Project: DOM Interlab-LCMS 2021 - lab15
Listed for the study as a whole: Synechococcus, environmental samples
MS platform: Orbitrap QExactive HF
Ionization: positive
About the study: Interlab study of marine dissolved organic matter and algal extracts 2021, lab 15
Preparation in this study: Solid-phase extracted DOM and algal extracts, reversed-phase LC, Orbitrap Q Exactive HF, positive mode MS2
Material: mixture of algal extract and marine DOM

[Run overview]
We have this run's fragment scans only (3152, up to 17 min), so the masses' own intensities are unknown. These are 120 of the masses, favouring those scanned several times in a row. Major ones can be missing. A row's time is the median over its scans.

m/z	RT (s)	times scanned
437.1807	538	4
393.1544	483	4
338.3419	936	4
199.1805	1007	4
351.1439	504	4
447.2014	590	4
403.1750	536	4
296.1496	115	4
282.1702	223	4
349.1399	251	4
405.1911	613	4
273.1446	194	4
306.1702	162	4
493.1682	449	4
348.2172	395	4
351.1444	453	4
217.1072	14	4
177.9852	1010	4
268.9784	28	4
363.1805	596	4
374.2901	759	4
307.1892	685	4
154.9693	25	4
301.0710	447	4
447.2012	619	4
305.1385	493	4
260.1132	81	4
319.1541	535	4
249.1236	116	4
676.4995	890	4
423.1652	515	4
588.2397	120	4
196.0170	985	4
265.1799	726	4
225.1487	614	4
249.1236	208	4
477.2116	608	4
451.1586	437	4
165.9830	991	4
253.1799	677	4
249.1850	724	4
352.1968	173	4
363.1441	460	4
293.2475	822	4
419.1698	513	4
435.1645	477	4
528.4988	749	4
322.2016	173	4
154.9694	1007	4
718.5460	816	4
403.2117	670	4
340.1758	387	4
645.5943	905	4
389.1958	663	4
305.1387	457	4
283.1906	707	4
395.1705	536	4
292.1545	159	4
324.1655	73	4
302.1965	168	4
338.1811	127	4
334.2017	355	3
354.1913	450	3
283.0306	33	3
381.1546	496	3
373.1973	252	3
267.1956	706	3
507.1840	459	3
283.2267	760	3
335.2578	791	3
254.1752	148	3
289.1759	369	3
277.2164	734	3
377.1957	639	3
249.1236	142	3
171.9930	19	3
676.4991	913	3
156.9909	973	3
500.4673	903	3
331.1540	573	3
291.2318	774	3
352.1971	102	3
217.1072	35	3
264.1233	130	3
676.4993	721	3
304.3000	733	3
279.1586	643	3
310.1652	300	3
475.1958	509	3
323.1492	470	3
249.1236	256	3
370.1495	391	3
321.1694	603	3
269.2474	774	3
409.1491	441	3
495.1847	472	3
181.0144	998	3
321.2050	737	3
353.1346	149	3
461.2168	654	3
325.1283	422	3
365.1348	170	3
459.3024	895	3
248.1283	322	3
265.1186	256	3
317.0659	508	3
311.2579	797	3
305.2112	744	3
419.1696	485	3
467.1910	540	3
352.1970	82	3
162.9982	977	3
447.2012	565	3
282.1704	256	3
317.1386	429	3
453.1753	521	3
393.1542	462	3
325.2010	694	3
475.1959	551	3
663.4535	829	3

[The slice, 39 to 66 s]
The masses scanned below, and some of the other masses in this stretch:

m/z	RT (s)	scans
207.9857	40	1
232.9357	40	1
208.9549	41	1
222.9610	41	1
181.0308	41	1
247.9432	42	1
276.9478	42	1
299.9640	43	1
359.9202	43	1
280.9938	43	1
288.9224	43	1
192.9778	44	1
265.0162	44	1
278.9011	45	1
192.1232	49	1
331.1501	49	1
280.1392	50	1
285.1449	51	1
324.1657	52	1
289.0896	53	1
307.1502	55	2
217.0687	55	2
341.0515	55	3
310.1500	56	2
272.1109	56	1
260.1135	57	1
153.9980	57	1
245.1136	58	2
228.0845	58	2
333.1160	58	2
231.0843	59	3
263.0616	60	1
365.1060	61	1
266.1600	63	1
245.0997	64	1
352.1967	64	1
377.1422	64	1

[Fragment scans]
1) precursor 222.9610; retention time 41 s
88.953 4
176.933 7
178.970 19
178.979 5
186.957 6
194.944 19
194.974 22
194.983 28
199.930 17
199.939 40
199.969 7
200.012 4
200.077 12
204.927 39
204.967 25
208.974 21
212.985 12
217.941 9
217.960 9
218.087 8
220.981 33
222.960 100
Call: Likely inorganic or metal-containing ion.

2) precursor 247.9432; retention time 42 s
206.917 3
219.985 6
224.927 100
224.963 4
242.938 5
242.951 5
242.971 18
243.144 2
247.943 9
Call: Likely inorganic or metal-containing ion.

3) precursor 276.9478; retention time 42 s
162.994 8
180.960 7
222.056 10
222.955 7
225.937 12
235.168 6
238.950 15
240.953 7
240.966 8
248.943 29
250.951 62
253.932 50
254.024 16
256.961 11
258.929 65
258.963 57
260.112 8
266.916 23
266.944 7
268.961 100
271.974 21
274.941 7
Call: Likely inorganic or metal-containing ion.

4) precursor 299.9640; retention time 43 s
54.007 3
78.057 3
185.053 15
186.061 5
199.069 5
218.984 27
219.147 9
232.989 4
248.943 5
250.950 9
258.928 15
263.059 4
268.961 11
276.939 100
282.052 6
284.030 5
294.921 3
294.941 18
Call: Likely inorganic or metal-containing ion.

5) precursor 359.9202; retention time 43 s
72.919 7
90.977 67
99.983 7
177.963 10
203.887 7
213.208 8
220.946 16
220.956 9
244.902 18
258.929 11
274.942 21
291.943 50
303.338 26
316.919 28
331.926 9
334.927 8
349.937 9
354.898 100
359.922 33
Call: Likely inorganic or metal-containing ion.

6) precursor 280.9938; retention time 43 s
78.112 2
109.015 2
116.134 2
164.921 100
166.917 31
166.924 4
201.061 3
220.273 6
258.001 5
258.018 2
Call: Likely inorganic or metal-containing ion.

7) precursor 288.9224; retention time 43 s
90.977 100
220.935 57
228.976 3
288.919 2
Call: Likely inorganic or metal-containing ion.

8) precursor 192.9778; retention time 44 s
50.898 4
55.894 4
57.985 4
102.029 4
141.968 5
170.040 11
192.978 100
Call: Likely inorganic or metal-containing ion.

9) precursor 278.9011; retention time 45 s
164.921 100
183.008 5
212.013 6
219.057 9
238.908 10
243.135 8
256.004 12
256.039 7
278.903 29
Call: Likely inorganic or metal-containing ion. This scan alone may not settle the call.

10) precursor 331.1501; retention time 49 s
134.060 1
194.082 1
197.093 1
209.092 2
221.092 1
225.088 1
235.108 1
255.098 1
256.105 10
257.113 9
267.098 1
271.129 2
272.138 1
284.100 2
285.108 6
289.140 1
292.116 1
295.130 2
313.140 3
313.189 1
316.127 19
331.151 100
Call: C14H23N2O7+; most likely C14H22N2O7 as [M+H]+. No structure assigned.
Assigned peaks:
331.151 = C14H23N2O7+ (precursor)
316.127 = C13H20N2O7+•
313.140 = C14H21N2O6+ (loss of H2O)
295.130 = C14H19N2O5+ (loss of 2 H2O)
289.140 = C12H21N2O6+ (loss of C2H2O)
285.108 = C12H17N2O6+ (loss of C2H6O)
284.100 = C12H16N2O6+•
271.129 = C12H19N2O5+ (loss of C2H4O2)
267.098 = C12H15N2O5+
257.113 = C11H17N2O5+ (loss of C3H6O2)
256.105 = C11H16N2O5+•
255.098 = C11H15N2O5+ (loss of C3H8O2)
235.108 = C12H15N2O3+
225.088 = C10H13N2O4+ (loss of C4H10O3)
221.092 = C11H13N2O3+
209.092 = C10H13N2O3+ (loss of C4H10O4)
194.082 = C10H12NO3+ (loss of C4H11NO4)
134.060 = C8H8NO+ (loss of C6H15NO6)

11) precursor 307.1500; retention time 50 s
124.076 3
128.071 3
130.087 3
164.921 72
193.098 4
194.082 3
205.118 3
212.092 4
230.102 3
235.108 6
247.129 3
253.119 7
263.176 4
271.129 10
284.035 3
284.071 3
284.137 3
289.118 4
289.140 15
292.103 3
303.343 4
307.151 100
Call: Ion formula probably C12H23N2O7+. This scan alone may not settle the call.

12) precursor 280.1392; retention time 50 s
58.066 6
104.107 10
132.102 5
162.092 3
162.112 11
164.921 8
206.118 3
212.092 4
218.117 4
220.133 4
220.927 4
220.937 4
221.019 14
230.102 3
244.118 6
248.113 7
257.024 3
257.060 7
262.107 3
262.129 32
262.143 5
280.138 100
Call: Ion formula probably C11H22NO7+.
Ranked candidates for C11H21NO7 [M+H]+:
COC1OC(C)C(NC(=O)C(O)CCO)C(O)C1O, p=15%
N-(1-Deoxy-1-fructosyl)valine, CC(C)C(NCC1(O)OC(CO)C(O)C1O)C(=O)O, p=10%
CC(=O)NC1C(O)CC(C)(O)OC1C(O)C(O)CO, p=7%
something else, p=68%
Assigned peaks:
280.138 = C11H22NO7+ (precursor)
262.129 = C11H20NO6+ (loss of H2O)
248.113 = C10H18NO6+ (loss of CH4O)
244.118 = C11H18NO5+ (loss of 2 H2O)
230.102 = C10H16NO5+
212.092 = C10H14NO4+
162.112 = C7H16NO3+ (loss of C4H6O4)
162.092 = C10H12NO+
132.102 = C6H14NO2+ (loss of C5H8O5)
104.107 = C5H14NO+ (loss of C6H8O6)
58.066 = C3H8N+

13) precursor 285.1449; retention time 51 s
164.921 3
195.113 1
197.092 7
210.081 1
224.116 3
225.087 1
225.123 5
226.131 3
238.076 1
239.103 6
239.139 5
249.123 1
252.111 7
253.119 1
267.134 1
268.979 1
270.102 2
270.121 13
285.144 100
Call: [M+H]+ of C13H20N2O5, probably Palythene, CC=CNC1=C(OC)C(=NCC(=O)O)CC(O)(CO)C1.
Ranked candidates for C13H20N2O5 [M+H]+:
Palythene, CC=CNC1=C(OC)C(=NCC(=O)O)CC(O)(CO)C1, p=75%
something else, p=25%
Assigned peaks:
285.144 = C13H21N2O5+ (precursor)
270.121 = C12H18N2O5+•
267.134 = C13H19N2O4+ (loss of H2O)
253.119 = C12H17N2O4+ (loss of CH4O)
252.111 = C12H16N2O4+•
249.123 = C13H17N2O3+ (loss of 2 H2O)
239.139 = C12H19N2O3+ (loss of CH2O2)
239.103 = C11H15N2O4+ (loss of C2H6O)
226.131 = C11H18N2O3+•
225.123 = C11H17N2O3+ (piece *N=C1CC(O)(CO)CC(NC=CC)=C1OC)
224.116 = C11H16N2O3+•
197.092 = C9H13N2O3+ (loss of C4H8O2)
195.113 = C10H15N2O2+ (loss of C3H6O3)

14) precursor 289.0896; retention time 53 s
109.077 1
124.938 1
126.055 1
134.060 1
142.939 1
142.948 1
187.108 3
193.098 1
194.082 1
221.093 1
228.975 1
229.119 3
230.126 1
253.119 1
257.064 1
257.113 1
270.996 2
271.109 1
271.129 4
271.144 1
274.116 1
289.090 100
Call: Precursor loses CH4O to 257.064. Fragments with one fitting formula: 134.060 C8H8NO+, 126.055 C6H8NO2+, 109.077 C6H9N2+.

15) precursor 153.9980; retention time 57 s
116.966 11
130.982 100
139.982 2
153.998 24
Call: Likely inorganic or metal-containing ion.

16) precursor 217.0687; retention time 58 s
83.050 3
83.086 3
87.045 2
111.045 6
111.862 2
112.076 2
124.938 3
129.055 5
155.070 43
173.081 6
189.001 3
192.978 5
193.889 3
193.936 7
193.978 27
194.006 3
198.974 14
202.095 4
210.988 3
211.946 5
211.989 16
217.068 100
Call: Fragments with one fitting formula: 87.045 C4H7O2+.

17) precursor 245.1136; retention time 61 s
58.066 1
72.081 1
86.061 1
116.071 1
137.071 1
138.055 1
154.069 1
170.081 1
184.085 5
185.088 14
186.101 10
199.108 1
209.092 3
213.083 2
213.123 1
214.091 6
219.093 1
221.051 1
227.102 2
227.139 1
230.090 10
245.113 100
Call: Ion formula C10H17N2O5+; adduct and structure open.
Assigned peaks:
245.113 = C10H17N2O5+ (precursor)
230.090 = C9H14N2O5+•
209.092 = C10H13N2O3+ (loss of 2 H2O)
199.108 = C9H15N2O3+ (loss of CH2O2)
184.085 = C8H12N2O3+•
170.081 = C8H12NO3+ (loss of C2H5NO2)
138.055 = C7H8NO2+ (loss of C3H9NO3)
137.071 = C7H9N2O+ (loss of C3H8O4)
116.071 = C5H10NO2+ (loss of C5H7NO3)
86.061 = C4H8NO+ (loss of C6H9NO4)
72.081 = C4H10N+ (loss of C6H7NO5)
58.066 = C3H8N+ (loss of C7H9NO5)

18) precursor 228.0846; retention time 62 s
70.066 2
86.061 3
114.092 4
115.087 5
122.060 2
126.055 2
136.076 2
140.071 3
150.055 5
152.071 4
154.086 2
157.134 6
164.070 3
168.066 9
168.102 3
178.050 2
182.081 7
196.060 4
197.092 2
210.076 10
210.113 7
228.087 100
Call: Ion formula C10H14NO5+; adduct and structure open.
Assigned peaks:
228.087 = C10H14NO5+ (precursor)
210.076 = C10H12NO4+ (loss of H2O)
196.060 = C9H10NO4+ (loss of CH4O)
182.081 = C9H12NO3+ (loss of CH2O2)
178.050 = C9H8NO3+
168.066 = C8H10NO3+ (loss of C2H4O2)
164.070 = C9H10NO2+ (loss of CH2O2 + H2O)
154.086 = C8H12NO2+ (loss of C2H2O3)
152.071 = C8H10NO2+ (loss of C2H4O3)
150.055 = C8H8NO2+ (loss of C2H6O3)
140.071 = C7H10NO2+ (loss of C3H4O3)
136.076 = C8H10NO+ (loss of C2H4O4)
126.055 = C6H8NO2+ (loss of C4H6O3)
122.060 = C7H8NO+ (loss of C3H6O4)
114.092 = C6H12NO+ (loss of C4H2O4)
86.061 = C4H8NO+ (loss of C6H6O4)
70.066 = C4H8N+ (loss of C6H6O5)

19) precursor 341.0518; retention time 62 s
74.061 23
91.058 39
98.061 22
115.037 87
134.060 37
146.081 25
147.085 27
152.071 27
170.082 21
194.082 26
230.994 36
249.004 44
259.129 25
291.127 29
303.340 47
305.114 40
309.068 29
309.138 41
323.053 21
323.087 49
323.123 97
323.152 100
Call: Fragments with one fitting formula: 170.082 C8H12NO3+, 152.071 C8H10NO2+, 134.060 C8H8NO+, 98.061 C5H8NO+.

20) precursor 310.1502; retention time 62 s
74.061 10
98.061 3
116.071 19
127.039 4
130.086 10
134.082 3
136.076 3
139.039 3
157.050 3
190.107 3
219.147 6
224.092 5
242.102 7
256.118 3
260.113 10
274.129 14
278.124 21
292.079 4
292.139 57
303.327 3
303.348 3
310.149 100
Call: C12H24NO8+; most likely C12H23NO8 as [M+H]+. No structure assigned.
Ranked candidates for C12H23NO8 [M+H]+:
COC1OC(CO)C(O)C(O)C1C(O)C1NCC(O)C1O, p=5%
COC1OC(CO)C(O)C(C(O)C2NCC(O)C2O)C1O, p=4%
COC1OC(CN2CC(O)C(O)C2CO)C(O)C(O)C1O, p=3%
something else, p=88%
Assigned peaks:
310.149 = C12H24NO8+ (precursor)
292.139 = C12H22NO7+ (loss of H2O)
278.124 = C11H20NO7+ (loss of CH4O)
274.129 = C12H20NO6+ (loss of 2 H2O)
260.113 = C11H18NO6+
256.118 = C12H18NO5+ (loss of 3 H2O)
224.092 = C11H14NO4+
190.107 = C8H16NO4+ (loss of C4H8O4)
157.050 = C7H9O4+
139.039 = C7H7O3+
136.076 = C8H10NO+
134.082 = C5H12NO3+ (loss of C7H12O5)
130.086 = C6H12NO2+ (loss of C6H12O6)
127.039 = C6H7O3+
116.071 = C5H10NO2+ (loss of C7H14O6)
98.061 = C5H8NO+
74.061 = C3H8NO+

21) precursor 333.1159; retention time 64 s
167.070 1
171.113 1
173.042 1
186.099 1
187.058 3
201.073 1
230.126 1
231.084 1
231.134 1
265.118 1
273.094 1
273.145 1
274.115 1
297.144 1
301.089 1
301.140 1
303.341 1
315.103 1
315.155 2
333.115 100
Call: Precursor loses C5H8O4 to 201.073, C6H10O4 to 187.058. Fragments with one fitting formula: 171.113 C8H15N2O2+.

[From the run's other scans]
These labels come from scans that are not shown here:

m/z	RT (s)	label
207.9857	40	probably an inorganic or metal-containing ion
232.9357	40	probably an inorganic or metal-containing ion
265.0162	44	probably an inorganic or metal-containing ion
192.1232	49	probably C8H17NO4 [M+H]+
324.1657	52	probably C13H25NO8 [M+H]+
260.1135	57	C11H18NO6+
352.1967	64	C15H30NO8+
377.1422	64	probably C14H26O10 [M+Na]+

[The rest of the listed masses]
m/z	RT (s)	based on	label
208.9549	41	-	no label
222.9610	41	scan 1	probably an inorganic or metal-containing ion
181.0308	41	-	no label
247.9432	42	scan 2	probably an inorganic or metal-containing ion
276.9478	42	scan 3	probably an inorganic or metal-containing ion
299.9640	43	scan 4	probably an inorganic or metal-containing ion
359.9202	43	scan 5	probably an inorganic or metal-containing ion
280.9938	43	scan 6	probably an inorganic or metal-containing ion
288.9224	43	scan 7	probably an inorganic or metal-containing ion
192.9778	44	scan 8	probably an inorganic or metal-containing ion
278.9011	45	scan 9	probably an inorganic or metal-containing ion
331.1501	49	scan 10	probably C14H22N2O7 [M+H]+
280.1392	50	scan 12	tentatively C11H22NO7+
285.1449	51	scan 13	likely Palythene, C13H20N2O5 [M+H]+
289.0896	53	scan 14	no label
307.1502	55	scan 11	tentatively C12H23N2O7+
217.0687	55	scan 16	no label
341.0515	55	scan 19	no label
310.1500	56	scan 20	probably C12H23NO8 [M+H]+
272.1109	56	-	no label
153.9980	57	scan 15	probably an inorganic or metal-containing ion
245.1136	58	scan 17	C10H17N2O5+
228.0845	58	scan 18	C10H14NO5+
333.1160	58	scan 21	no label
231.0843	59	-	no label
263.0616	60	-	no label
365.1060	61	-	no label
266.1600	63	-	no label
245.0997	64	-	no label